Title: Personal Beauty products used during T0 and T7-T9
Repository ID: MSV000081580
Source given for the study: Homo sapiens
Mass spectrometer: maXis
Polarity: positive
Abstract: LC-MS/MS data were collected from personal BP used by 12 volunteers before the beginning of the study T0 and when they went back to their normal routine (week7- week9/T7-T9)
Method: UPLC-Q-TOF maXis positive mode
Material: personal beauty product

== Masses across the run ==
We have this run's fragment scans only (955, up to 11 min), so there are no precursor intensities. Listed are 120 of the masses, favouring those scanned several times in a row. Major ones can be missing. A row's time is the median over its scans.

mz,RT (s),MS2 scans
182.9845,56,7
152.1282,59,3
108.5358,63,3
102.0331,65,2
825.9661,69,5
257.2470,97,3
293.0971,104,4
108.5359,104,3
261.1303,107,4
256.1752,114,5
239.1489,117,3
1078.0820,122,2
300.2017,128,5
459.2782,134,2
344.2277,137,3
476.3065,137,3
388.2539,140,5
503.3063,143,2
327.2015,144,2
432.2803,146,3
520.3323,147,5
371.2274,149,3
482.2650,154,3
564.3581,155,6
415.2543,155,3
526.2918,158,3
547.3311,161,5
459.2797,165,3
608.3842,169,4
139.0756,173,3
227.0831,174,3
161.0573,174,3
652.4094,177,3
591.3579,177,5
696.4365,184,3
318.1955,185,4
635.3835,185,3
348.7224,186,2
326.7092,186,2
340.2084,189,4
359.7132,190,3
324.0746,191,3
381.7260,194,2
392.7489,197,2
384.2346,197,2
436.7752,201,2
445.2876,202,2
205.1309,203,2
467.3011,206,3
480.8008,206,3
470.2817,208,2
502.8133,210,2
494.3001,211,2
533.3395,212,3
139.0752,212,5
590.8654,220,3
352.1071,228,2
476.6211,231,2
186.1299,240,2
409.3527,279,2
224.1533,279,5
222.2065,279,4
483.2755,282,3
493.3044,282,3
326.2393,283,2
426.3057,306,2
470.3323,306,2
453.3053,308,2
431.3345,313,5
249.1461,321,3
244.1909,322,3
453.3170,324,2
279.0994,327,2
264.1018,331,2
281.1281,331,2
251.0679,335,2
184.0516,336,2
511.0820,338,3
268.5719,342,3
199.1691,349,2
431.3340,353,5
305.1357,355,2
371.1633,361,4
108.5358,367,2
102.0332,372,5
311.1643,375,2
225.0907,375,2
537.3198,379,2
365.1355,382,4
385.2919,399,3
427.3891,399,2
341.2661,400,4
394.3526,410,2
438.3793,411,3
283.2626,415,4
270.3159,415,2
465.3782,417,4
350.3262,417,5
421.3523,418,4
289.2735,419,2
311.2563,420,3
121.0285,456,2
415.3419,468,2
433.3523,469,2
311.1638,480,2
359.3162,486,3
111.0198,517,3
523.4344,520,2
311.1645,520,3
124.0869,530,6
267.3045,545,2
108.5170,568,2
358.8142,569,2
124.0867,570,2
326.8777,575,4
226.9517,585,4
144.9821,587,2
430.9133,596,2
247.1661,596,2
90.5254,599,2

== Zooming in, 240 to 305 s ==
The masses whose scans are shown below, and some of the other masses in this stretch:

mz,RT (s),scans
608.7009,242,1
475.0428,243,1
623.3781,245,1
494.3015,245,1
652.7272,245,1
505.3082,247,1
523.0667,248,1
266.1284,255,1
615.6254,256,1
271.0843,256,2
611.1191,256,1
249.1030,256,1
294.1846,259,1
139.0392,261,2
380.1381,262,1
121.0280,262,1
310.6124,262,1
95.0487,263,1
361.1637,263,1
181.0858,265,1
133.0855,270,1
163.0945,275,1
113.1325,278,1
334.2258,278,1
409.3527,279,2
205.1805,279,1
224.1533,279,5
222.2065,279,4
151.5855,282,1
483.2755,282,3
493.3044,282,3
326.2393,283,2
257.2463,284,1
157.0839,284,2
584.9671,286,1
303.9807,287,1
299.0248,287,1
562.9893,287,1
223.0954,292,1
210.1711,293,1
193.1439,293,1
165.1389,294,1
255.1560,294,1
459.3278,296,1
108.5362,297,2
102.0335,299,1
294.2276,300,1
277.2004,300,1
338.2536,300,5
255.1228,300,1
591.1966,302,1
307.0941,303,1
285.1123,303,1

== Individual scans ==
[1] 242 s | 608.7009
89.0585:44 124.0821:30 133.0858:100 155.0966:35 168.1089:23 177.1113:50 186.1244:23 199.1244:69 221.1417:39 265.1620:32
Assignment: By mass alone: 89.0585 C4H9O2+. Often a marker: 89.0585 (polyethylene glycol unit); isomers are possible.

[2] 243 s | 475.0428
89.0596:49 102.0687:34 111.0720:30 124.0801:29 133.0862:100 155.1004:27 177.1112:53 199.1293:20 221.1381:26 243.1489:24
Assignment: By mass alone: 89.0596 C4H9O2+. Often a marker: 89.0596 (polyethylene glycol unit); isomers are possible.

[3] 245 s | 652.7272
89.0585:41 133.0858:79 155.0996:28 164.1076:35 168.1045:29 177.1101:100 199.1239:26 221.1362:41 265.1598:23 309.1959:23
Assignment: By mass alone: 89.0585 C4H9O2+. Often a marker: 89.0585 (polyethylene glycol unit); isomers are possible.

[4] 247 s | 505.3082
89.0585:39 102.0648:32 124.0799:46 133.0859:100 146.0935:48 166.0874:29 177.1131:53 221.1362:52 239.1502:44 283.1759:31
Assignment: By mass alone: 102.0648 C3H8N3O+, 89.0585 C4H9O2+. Often a marker: 89.0585 (polyethylene glycol unit); isomers are possible.

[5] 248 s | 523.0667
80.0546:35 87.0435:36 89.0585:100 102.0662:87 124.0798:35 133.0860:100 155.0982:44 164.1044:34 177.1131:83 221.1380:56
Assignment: By mass alone: 89.0585 C4H9O2+, 87.0435 C4H7O2+. Often a marker: 89.0585 (polyethylene glycol unit); isomers are possible.

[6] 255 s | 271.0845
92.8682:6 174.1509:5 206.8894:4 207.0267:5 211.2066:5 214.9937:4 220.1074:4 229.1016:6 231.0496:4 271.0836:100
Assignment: The ion is C16H12N2NaO+. This ion alone may not settle the call.

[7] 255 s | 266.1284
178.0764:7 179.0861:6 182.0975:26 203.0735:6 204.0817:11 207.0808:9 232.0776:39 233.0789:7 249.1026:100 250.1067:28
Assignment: Ion C16H16N3O+, likely [M+H]+ of C16H15N3O; structure open.
Peak assignments: 179.0861: C14H11+ (C2H5N3O lost); 182.0975: C13H12N+ (C3H4N2O lost); 204.0817: C15H10N+ (CH6N2O lost); 207.0808: C15H11O+ (CH5N3 lost); 249.1026: C16H13N2O+ (NH3 lost)

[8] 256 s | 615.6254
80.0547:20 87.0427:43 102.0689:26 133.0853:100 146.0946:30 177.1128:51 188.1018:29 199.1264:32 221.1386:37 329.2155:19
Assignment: By mass alone: 87.0427 C4H7O2+.

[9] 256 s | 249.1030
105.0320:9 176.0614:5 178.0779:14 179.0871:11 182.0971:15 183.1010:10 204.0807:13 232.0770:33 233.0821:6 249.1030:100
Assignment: Comes out with scan 7, and the two masses fit one molecule, C16H15N3O, as [M+H]+ there and [M+H-NH3]+ here. So this ion is probably C16H13N2O+.
Peak assignments: 105.0320: C7H5O+ (C9H8N2 lost); 182.0971: C13H12N+ (C3HNO lost); 204.0807: C15H10N+ (CH3NO lost); 232.0770: C16H10NO+ (NH3 lost); 249.1030: C16H13N2O+ precursor

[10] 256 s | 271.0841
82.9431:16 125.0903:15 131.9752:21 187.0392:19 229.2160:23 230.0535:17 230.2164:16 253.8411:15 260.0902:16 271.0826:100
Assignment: The ion is C16H12N2NaO+. This ion alone may not settle the call. Some main peaks are unassigned, so the spectrum may be mixed.

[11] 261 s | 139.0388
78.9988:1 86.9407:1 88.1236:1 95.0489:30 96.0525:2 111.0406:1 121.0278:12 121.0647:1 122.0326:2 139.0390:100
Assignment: C7H6O3, seen as [M+H]+. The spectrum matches 4-Hydroxybenzoic acid, O=C(O)c1ccc(O)cc1 (MSI level 2). (Benzene and substituted derivatives).
Peak assignments: 95.0489: C6H7O+ (CO2 lost); 121.0278: C7H5O2+ (H2O lost); 139.0390: C7H7O3+ precursor

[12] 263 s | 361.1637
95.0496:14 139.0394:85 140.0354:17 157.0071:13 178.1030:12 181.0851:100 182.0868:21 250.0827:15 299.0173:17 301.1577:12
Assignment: Best ion formula, uncertain: C20H25O6+.
Peak assignments: 95.0496: C6H7O+; 139.0394: C7H7O3+; 181.0851: C10H13O3+ (C10H12O3 lost)

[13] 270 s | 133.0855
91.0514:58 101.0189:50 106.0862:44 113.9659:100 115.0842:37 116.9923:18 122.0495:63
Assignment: Best ion formula, uncertain: C6H13O3+. Some main peaks are unassigned, so the spectrum may be mixed.

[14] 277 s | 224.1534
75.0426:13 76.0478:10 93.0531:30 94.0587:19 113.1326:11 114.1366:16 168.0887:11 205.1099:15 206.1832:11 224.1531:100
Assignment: By mass alone: 113.1326 C8H17+.

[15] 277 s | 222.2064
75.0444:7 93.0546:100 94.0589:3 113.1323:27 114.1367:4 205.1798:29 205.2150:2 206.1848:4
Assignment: Ion C11H28NO3+, likely [M+NH4]+ of C11H24O3; structure open.
Peak assignments: 75.0444: C3H7O2+; 93.0546: C3H9O3+ (C8H19N lost); 113.1323: C8H17+; 205.1798: C11H25O3+ (NH3 lost)

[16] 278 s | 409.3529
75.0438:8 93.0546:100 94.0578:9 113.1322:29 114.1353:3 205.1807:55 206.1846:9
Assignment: Appears at about the same time as scan 15, and the two masses fit one molecule, C11H24O3, as [M+NH4]+ there and [2M+H]+ here. From this scan alone: Possibly a dimer of the ion at 205.1807. Formula candidates: C23H45N4O2+, score 0.32. By mass alone: 113.1322 C8H17+, 93.0546 C3H9O3+, 75.0438 C3H7O2+.

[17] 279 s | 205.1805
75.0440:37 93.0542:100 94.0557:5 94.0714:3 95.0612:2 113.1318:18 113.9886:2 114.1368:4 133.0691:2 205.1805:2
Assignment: Elutes with scan 15, and together they fit one molecule, C11H24O3, as [M+NH4]+ there and [M+H]+ here. So this ion is probably C11H25O3+.
Peak assignments: 75.0440: C3H7O2+ (C8H18O lost); 93.0542: C3H9O3+ (C8H16 lost); 113.1318: C8H17+ (C3H8O3 lost); 205.1805: C11H25O3+ precursor

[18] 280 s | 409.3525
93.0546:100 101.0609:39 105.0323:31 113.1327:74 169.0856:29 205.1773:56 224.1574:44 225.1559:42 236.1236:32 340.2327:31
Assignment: Comes out with scan 15, and together they fit one molecule, C11H24O3, as [M+NH4]+ there and [2M+H]+ here. Going by this scan only: Possibly a dimer of the ion at 205.1773. By mass alone: 113.1327 C8H17+, 101.0609 C5H9O2+, 93.0546 C3H9O3+.

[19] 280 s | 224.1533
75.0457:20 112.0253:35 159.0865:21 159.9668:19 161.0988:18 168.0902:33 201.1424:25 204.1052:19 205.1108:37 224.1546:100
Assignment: Mass differences fit C4H8 to 168.0902.

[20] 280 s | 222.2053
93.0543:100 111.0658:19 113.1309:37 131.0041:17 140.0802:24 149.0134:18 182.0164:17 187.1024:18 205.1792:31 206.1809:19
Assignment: The ion is C11H28NO3+. A better scan would help confirm this.

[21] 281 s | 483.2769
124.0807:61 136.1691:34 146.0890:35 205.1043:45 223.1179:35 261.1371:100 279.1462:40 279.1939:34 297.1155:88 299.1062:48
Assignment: Best ion formula, uncertain: C22H43O11+. A better scan would help confirm this. Some main peaks are unassigned, so the spectrum may be mixed.

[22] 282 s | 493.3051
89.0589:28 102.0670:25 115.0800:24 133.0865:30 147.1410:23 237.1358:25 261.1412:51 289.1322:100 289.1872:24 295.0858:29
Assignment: By mass alone: 89.0589 C4H9O2+. Often a marker: 89.0589 (polyethylene glycol unit); isomers are possible.

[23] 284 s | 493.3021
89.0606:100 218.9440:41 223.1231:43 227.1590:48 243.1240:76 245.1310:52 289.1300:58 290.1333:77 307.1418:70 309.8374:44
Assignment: By mass alone: 89.0606 C4H9O2+. Often a marker: 89.0606 (polyethylene glycol unit); isomers are possible.

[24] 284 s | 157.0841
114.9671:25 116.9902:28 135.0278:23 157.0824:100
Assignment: Best ion formula, uncertain: C6H14NaO3+. This ion alone may not settle the call.

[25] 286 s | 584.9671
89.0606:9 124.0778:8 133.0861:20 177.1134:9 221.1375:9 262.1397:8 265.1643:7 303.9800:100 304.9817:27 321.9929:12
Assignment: By mass alone: 89.0606 C4H9O2+.

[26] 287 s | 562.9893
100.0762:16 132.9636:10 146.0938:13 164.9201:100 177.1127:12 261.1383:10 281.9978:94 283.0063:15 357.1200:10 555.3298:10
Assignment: Possibly a dimer of the ion at 281.9978.

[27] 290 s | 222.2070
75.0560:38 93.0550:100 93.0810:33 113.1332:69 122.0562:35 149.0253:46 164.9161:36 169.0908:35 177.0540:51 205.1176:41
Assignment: Best ion formula, uncertain: C11H28NO3+. A better scan would help confirm this. Some main peaks are unassigned, so the spectrum may be mixed.

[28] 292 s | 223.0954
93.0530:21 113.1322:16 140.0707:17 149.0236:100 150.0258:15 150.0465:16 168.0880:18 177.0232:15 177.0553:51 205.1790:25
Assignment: Best ion formula, uncertain: C12H15O4+.

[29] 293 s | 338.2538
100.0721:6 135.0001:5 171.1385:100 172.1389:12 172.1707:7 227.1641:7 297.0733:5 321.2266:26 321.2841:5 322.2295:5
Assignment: Best ion formula, uncertain: C16H36NO6+.
Peak assignments: 171.1385: C10H19O2+; 172.1707: C10H22NO+ (C6H14O5 lost); 227.1641: C13H23O3+; 321.2266: C16H33O6+ (NH3 lost)
Candidates for C16H32O6 [M+NH4]+, with the chance of each: CCCCC(CC)C(=O)OCCOCCOCCOCCO: 0.13; 2-[2-[2-(2-hydroxyethoxy)ethoxy]ethoxy]ethyl octanoate, CCCCCCCC(=O)OCCOCCOCCOCCO: 0.07; none of these: 0.80

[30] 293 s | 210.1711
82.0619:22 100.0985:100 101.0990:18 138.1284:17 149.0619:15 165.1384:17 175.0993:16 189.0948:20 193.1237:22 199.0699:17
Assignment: By mass alone: 165.1384 C10H17N2+.

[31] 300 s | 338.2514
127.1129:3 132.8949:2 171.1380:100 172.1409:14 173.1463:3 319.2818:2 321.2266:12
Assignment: Formula candidates: C16H36NO6+, score 0.43.

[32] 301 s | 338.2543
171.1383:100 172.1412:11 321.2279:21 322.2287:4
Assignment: [M+NH4]+ of C16H32O6, probably 2-[2-[2-(2-hydroxyethoxy)ethoxy]ethoxy]ethyl octanoate, CCCCCCCC(=O)OCCOCCOCCOCCO. Likely class: Fatty Acyls.
Peak assignments: 171.1383: C10H19O2+; 321.2279: C16H33O6+ (NH3 lost)
Candidates for C16H32O6 [M+NH4]+, with the chance of each: 2-[2-[2-(2-hydroxyethoxy)ethoxy]ethoxy]ethyl octanoate, CCCCCCCC(=O)OCCOCCOCCOCCO: 0.70; CCCCC(CC)C(=O)OCCOCCOCCOCCO: 0.04; none of these: 0.26

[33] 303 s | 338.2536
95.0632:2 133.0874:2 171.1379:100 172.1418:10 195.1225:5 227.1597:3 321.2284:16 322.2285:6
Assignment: Formula candidates: C16H36NO6+, score 0.68. Top candidate: [M+NH4]+ of C16H32O6. Assuming C16H36NO6+: assigned product ions: 321.2284 C16H33O6+, 195.1225 C8H19O5+, 171.1379 C10H19O2+. Mass differences fit NH3 to 321.2284.

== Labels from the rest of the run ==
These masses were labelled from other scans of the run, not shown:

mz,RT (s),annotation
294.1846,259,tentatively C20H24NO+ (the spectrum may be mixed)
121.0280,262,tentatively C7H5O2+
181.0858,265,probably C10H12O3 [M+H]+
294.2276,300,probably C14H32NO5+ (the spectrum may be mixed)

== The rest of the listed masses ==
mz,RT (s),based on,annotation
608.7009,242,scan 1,no label
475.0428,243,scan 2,no label
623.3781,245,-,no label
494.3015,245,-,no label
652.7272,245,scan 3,no label
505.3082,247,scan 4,no label
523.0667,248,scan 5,no label
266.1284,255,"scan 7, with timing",probably [M+NH4]+ of the molecule that gives 249.1030 (C16H12N2O)
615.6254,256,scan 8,no label
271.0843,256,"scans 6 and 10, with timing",probably [M+Na]+ of the molecule that gives 249.1030 (C16H12N2O)
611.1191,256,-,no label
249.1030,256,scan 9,probably C16H12N2O [M+H]+
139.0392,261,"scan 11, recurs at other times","putatively 4-Hydroxybenzoic acid, C7H6O3 [M+H]+ (perhaps background, or a peak's tail)"
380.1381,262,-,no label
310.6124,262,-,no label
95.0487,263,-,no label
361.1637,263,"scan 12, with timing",probably [2M+H]+ of the molecule that gives 181.0858 (C10H12O3)
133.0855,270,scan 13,tentatively C6H13O3+ (the spectrum may be mixed)
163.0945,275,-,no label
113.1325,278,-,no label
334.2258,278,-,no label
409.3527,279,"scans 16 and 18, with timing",probably [2M+H]+ of the molecule that gives 205.1805 (C11H24O3)
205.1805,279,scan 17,probably C11H24O3 [M+H]+
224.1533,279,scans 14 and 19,no label
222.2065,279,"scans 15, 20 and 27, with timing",probably [M+NH4]+ of the molecule that gives 205.1805 (C11H24O3)
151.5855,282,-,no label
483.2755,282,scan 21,tentatively C22H43O11+ (the spectrum may be mixed)
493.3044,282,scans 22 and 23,no label
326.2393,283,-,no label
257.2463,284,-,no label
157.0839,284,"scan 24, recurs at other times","tentatively C6H14NaO3+ (perhaps background, or a peak's tail)"
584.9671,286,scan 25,no label
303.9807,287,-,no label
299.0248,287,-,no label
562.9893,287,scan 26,no label
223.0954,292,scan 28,tentatively C12H15O4+
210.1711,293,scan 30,no label
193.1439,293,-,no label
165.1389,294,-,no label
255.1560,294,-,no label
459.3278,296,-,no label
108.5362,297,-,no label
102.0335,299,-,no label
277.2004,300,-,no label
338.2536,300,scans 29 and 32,"likely 2-[2-[2-(2-hydroxyethoxy)ethoxy]ethoxy]ethyl octanoate, C16H32O6 [M+NH4]+, usually a lab contaminant"
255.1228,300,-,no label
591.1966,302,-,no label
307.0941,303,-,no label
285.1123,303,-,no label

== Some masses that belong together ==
- At 256 s, 3 masses probably come from one molecule, C16H12N2O: 249.1030 [M+H]+, 271.0843 [M+Na]+ and 266.1284 [M+NH4]+.
- At 265 s, 2 masses probably come from one molecule, C10H12O3: 181.0858 [M+H]+ and 361.1637 [2M+H]+.
- At 279 s, 3 masses probably come from one molecule, C11H24O3: 205.1805 [M+H]+, 222.2065 [M+NH4]+ and 409.3527 [2M+H]+.